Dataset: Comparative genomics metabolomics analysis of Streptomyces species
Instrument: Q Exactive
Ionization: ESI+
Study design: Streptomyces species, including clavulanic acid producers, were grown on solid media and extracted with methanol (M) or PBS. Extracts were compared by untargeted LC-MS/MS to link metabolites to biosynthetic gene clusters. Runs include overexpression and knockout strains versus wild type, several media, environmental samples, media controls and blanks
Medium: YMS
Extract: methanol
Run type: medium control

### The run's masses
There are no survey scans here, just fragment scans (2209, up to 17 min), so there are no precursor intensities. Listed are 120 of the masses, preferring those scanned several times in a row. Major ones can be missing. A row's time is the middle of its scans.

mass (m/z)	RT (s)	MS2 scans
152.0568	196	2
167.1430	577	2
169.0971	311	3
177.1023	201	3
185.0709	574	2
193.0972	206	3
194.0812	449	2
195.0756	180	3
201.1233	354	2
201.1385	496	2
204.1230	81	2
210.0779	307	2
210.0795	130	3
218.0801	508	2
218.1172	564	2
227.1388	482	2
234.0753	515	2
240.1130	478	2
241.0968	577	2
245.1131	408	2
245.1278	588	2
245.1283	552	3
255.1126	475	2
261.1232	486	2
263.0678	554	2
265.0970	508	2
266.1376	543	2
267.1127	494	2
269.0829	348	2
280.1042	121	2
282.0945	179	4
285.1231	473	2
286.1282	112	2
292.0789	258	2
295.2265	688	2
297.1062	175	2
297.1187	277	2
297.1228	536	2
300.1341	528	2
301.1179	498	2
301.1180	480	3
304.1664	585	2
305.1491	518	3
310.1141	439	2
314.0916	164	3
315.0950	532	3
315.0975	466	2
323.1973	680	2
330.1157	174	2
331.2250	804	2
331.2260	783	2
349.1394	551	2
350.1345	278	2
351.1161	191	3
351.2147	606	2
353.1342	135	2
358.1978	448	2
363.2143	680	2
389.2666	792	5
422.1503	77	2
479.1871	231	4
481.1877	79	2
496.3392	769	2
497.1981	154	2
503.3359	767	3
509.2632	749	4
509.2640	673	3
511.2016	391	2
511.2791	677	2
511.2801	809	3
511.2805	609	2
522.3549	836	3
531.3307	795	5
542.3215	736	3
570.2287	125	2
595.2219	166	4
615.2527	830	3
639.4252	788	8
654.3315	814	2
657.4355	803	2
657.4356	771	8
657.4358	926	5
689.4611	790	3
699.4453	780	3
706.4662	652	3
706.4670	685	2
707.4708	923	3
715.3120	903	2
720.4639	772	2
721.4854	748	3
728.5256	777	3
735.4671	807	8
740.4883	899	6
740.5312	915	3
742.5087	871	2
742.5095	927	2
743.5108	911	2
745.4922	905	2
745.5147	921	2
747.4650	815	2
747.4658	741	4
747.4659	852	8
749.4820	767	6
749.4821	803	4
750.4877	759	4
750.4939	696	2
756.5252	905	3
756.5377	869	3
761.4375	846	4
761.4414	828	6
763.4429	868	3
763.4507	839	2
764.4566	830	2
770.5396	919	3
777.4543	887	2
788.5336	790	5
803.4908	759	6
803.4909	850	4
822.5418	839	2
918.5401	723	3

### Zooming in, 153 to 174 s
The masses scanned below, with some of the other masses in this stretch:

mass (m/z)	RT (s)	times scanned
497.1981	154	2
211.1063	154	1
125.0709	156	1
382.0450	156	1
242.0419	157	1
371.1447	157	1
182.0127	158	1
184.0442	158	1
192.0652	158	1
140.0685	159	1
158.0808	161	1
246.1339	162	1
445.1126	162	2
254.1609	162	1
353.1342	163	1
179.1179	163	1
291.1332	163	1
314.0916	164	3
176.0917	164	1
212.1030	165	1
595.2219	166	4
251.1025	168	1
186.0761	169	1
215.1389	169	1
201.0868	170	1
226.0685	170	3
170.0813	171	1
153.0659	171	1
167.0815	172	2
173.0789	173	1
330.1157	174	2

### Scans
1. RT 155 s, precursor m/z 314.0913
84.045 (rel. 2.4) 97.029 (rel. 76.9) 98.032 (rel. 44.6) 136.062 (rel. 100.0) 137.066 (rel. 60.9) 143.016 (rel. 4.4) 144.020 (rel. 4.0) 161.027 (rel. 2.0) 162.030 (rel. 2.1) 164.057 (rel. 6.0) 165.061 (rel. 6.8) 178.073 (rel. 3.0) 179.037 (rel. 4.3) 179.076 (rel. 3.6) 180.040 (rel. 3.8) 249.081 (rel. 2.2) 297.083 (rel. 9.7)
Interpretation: Assigned ions: 164.057 C6H6N5O+, 136.062 C5H6N5+, 97.029 C5H5O2+. [M+H]+ of C11H15N5O4S; probably 5'-Deoxy-5'-(methylsulfinyl)adenosine, C[S+]([O-])CC1OC(n2cnc3c(N)ncnc32)C(O)C1O or a near isomer. Confidence 0.72. Class: 5'-deoxyribonucleosides.
Possible structures for C11H15N5O4S [M+H]+ (probability):
- 5'-Deoxy-5'-(methylsulfinyl)adenosine, C[S+]([O-])CC1OC(n2cnc3c(N)ncnc32)C(O)C1O 36%
- other 64%

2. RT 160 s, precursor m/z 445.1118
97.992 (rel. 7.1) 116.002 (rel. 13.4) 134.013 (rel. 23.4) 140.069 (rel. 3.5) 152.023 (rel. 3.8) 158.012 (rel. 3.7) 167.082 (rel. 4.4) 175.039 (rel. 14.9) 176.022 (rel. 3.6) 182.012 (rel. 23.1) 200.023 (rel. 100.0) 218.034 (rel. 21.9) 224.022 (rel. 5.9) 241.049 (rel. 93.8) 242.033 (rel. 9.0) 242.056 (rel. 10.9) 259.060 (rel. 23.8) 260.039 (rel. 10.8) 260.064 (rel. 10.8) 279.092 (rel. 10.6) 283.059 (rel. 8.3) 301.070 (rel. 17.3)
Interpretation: Likely metal adduct ion. Confidence 0.57.

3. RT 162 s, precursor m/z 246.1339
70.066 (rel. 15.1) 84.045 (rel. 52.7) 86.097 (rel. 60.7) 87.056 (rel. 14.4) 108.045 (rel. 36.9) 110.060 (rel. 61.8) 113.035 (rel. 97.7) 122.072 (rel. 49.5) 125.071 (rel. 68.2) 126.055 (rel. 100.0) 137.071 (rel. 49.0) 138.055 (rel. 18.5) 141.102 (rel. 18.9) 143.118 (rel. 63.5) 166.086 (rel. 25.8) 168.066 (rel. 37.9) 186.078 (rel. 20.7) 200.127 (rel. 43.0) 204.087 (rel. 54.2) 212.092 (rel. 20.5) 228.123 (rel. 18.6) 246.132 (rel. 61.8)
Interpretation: Losses from the precursor: C3H6 to 204.087. By mass alone: 143.118 C7H15N2O+, 126.055 C6H8NO2+, 125.071 C6H9N2O+, 110.060 C6H8NO+, 86.097 C5H12N+. Often a marker: 86.097 (leucine or isoleucine immonium); isomers are possible. No confident formula. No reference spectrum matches.

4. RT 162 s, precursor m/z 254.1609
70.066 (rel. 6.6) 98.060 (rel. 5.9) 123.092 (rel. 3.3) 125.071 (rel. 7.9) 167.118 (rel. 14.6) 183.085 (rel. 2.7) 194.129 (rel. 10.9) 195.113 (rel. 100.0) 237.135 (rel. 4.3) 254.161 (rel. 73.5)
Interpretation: Tentatively Verpacamide A, NC(N)=NCCCC1NC(=O)C2CCCN2C1=O or a related isomer (C11H19N5O2, [M+H]+). Confidence 0.60. Class: Carboxylic acids and derivatives.

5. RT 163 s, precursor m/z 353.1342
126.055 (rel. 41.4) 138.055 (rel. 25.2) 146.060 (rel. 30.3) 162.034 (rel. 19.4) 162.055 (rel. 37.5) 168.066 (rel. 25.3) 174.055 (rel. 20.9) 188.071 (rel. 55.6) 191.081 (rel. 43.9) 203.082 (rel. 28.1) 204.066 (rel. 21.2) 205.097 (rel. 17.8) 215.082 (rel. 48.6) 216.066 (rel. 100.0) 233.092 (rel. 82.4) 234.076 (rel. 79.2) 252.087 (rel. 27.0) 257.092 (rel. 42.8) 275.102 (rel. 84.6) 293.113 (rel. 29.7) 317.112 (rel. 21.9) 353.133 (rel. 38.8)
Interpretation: Assigned product ions: 275.102 C14H15N2O4+, 216.066 C12H10NO3+. Best ion formula, uncertain: C16H21N2O7+. Confidence 0.79.

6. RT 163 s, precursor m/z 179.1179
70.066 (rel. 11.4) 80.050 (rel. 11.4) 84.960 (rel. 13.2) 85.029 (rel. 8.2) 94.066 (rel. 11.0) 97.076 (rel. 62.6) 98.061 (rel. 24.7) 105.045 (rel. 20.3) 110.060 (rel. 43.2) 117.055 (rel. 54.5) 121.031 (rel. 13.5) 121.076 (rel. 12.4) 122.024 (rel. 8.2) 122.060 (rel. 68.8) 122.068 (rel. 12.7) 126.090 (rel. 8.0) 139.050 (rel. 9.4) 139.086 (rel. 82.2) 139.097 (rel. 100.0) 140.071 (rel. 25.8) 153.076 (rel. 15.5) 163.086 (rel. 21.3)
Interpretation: Peaks explained: 139.086 C7H11N2O+, 122.060 C7H8NO+. Best ion formula, uncertain: C10H15N2O+. Confidence 0.69.

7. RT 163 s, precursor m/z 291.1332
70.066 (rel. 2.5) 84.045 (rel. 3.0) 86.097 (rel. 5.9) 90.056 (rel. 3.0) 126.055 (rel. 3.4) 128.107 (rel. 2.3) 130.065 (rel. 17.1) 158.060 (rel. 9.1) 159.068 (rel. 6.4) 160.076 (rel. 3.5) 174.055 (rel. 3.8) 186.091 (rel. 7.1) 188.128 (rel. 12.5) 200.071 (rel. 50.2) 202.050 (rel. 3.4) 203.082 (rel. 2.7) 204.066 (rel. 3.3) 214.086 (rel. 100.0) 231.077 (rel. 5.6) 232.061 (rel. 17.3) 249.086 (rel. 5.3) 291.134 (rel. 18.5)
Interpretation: Losses from the precursor: C3H9N to 232.061, C3H9NO2 to 200.071. By mass alone: 130.065 C9H8N+. Often a marker: 130.065 (indole methylene); isomers are possible. Tentative formulas, best first: C15H19N2O4+, score 0.18. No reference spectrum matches.

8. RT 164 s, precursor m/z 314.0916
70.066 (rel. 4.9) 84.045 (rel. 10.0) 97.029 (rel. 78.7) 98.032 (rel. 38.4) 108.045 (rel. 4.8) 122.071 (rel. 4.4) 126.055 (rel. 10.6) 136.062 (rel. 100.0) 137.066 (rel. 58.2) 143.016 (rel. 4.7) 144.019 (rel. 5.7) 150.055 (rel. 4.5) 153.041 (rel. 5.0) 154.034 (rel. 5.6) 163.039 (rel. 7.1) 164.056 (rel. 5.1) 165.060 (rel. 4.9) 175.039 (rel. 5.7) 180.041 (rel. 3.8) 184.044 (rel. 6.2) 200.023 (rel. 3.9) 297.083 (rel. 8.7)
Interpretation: Tentatively 5'-Deoxy-5'-(methylsulfinyl)adenosine, C[S+]([O-])CC1OC(n2cnc3c(N)ncnc32)C(O)C1O or a related isomer (C11H15N5O4S, [M+H]+). Confidence 0.70. Class: 5'-deoxyribonucleosides.
Possible structures for C11H15N5O4S [M+H]+ (probability):
- 5'-Deoxy-5'-(methylsulfinyl)adenosine, C[S+]([O-])CC1OC(n2cnc3c(N)ncnc32)C(O)C1O 35%
- other 65%

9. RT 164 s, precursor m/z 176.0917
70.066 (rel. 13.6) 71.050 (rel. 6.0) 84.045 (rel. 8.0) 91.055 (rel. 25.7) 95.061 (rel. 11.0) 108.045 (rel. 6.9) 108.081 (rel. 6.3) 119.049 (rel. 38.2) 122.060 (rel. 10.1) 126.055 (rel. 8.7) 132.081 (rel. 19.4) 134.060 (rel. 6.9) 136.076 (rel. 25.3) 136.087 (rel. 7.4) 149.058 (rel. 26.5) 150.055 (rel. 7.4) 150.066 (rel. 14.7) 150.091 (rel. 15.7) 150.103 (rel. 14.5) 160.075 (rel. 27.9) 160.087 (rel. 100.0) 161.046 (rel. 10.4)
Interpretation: Losses from the precursor: 3 H2O to 122.060. Best ion formula, uncertain: C7H14NO4+. Some main peaks are unassigned, so the spectrum may be mixed.

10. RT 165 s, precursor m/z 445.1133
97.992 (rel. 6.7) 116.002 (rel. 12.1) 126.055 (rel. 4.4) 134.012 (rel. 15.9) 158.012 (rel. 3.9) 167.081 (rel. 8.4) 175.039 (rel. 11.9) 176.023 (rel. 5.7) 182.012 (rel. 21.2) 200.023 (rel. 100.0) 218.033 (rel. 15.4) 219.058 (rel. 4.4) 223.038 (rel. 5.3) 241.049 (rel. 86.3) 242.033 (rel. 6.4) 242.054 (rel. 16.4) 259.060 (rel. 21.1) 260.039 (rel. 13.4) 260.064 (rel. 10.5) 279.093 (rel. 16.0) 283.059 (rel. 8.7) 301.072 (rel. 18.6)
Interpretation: Likely metal adduct ion. Confidence 0.57.

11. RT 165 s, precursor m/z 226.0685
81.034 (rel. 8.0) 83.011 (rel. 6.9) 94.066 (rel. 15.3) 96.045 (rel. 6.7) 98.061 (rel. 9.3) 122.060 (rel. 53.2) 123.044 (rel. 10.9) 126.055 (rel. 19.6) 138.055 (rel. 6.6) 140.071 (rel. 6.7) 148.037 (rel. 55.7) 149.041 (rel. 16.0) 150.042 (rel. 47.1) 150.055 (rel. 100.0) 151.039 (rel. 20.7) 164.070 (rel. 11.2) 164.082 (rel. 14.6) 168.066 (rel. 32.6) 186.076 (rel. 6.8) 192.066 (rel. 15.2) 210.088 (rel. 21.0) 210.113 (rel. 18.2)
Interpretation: Composition C8H13NNaO5+; not identified further. This ion alone may not settle the call. Confidence 0.95.

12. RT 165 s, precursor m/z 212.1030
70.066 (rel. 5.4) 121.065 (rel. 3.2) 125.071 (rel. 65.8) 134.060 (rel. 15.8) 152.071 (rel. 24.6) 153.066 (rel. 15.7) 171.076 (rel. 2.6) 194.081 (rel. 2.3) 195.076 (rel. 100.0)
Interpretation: Peaks explained: 195.076 C9H11N2O3+, 152.071 C8H10NO2+, 134.060 C8H8NO+, 125.071 C6H9N2O+. C9H14N3O3+; most likely C9H13N3O3 as [M+H]+. No structure assigned. Confidence 0.94. Class: Carboxylic acids and derivatives.
Possible structures for C9H13N3O3 [M+H]+ (probability):
- NC(=O)CC1NC(=O)C2CCCN2C1=O (in silico) 12%
- other 88%

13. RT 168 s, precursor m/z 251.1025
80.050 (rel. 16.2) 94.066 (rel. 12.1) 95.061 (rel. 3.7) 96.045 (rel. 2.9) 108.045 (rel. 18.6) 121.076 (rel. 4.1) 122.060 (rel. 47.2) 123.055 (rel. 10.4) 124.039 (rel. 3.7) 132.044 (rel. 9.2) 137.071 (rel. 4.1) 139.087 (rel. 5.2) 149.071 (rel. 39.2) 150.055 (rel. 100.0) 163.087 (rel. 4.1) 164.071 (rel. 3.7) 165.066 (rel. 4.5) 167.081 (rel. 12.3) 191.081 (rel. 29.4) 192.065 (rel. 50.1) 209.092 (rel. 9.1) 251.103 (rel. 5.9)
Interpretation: Fragments: 192.065 C10H10NO3+, 191.081 C10H11N2O2+, 150.055 C8H8NO2+, 149.071 C8H9N2O+, 122.060 C7H8NO+, 108.045 C6H6NO+. C12H15N2O4+; most likely C12H14N2O4 as [M+H]+. No structure assigned. Confidence 0.77.

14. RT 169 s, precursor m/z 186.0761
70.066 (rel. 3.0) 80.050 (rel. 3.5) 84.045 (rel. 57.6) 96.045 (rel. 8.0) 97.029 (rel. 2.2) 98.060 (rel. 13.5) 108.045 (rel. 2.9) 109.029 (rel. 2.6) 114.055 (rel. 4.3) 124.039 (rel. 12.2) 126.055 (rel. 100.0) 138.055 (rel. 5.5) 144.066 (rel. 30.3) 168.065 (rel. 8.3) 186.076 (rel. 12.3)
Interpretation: Composition C8H12NO4+; not identified further. Confidence 1.00.

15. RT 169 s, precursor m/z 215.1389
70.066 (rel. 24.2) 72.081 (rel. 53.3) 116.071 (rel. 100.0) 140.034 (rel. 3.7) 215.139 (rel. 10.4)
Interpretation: [M+H]+ of C10H18N2O3; probably Valylproline, CC(C)C(N)C(=O)N1CCCC1C(=O)O or a near isomer. Confidence 0.76. Class: Carboxylic acids and derivatives.

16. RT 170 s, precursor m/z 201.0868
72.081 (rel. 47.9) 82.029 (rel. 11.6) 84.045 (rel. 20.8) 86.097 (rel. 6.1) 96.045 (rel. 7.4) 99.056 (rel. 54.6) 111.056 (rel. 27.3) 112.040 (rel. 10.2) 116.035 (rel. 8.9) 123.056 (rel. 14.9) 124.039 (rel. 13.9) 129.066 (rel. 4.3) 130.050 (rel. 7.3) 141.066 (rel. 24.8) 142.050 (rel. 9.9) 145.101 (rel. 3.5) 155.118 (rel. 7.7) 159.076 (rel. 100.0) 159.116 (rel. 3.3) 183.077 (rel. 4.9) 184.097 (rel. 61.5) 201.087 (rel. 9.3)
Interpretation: Composition C8H13N2O4+; not identified further. Confidence 0.95.

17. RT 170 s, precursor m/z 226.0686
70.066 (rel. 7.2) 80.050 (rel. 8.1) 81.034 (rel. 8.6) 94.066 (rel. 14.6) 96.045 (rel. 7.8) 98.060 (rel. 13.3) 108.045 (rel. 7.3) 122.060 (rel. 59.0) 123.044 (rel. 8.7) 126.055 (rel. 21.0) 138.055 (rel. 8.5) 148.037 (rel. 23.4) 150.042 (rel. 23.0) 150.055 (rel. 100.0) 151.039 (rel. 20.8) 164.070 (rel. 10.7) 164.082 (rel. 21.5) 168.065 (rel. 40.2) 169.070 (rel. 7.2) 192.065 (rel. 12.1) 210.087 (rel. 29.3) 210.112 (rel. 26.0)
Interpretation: Composition C8H13NNaO5+; not identified further. This ion alone may not settle the call. Confidence 0.94.

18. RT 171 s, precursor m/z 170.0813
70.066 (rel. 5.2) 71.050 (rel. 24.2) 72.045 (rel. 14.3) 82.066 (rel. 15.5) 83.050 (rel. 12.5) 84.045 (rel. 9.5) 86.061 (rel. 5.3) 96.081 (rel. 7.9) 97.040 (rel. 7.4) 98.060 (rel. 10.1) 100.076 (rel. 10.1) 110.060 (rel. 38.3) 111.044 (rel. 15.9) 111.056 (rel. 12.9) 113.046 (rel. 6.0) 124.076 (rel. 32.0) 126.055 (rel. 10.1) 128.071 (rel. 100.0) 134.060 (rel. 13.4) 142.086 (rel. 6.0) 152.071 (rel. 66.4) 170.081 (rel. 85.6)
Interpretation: Composition C8H12NO3+; not identified further. Confidence 0.99.

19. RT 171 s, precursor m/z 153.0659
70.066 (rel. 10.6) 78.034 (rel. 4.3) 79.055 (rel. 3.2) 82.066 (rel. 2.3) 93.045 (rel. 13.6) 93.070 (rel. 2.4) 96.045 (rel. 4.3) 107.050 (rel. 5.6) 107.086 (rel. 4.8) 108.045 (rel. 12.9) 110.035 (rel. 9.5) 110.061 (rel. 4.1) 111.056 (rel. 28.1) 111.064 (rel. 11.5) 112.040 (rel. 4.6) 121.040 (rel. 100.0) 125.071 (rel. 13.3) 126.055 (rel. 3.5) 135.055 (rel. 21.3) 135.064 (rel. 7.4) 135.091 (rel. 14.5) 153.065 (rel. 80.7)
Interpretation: Assigned ions: 135.055 C7H7N2O+, 121.040 C6H5N2O+, 111.056 C5H7N2O+. Composition C7H9N2O2+; not identified further. Possibly formed in the source. Confidence 1.00.

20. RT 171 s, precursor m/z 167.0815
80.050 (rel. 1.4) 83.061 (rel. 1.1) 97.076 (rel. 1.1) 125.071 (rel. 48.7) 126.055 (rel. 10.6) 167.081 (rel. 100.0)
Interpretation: Fragment formulas: 126.055 C6H8NO2+, 125.071 C6H9N2O+. Composition C8H11N2O2+; not identified further. Confidence 1.00.

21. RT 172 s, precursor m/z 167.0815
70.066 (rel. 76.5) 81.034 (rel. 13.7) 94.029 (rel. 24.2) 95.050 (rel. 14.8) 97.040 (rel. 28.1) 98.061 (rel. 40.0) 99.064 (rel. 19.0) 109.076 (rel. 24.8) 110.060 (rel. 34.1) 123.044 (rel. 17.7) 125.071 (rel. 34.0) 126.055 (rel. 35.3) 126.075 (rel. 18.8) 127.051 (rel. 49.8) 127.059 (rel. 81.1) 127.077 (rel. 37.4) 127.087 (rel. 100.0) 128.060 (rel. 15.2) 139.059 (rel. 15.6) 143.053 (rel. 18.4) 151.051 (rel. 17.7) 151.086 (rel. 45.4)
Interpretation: Losses from the precursor: C2H2O to 125.071. Best ion formula, uncertain: C8H11N2O2+. Confidence 0.86.

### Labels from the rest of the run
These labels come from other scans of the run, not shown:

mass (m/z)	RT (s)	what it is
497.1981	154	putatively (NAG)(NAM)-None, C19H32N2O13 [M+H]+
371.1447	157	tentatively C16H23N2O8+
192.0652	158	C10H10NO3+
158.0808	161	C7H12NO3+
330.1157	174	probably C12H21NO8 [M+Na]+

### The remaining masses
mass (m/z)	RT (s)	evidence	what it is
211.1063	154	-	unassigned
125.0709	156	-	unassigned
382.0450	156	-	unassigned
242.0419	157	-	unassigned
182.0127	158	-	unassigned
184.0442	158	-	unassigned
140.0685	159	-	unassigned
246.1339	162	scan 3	unassigned
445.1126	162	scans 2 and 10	probably a metal adduct ion
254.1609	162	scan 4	tentatively Verpacamide A or an isomer, C11H19N5O2 [M+H]+
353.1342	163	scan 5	tentatively C16H21N2O7+
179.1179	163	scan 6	tentatively C10H15N2O+
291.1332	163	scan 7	unassigned
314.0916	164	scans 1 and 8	likely 5'-Deoxy-5'-(methylsulfinyl)adenosine or an isomer, C11H15N5O4S [M+H]+
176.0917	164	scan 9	tentatively C7H14NO4+ (the spectrum may be mixed)
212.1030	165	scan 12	probably C9H13N3O3 [M+H]+
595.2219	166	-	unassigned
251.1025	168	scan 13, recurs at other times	probably C12H14N2O4 [M+H]+ (perhaps background, or a peak's tail)
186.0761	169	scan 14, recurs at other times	C8H12NO4+ (perhaps background, or a peak's tail)
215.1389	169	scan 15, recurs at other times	likely Valylproline or an isomer, C10H18N2O3 [M+H]+ (perhaps background, or a peak's tail)
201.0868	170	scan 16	C8H13N2O4+
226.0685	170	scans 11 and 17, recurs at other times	probably C8H13NNaO5+ (perhaps background, or a peak's tail)
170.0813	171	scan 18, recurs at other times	C8H12NO3+ (perhaps background, or a peak's tail)
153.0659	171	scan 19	C7H9N2O2+
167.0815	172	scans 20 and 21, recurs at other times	C8H11N2O2+ (perhaps background, or a peak's tail)
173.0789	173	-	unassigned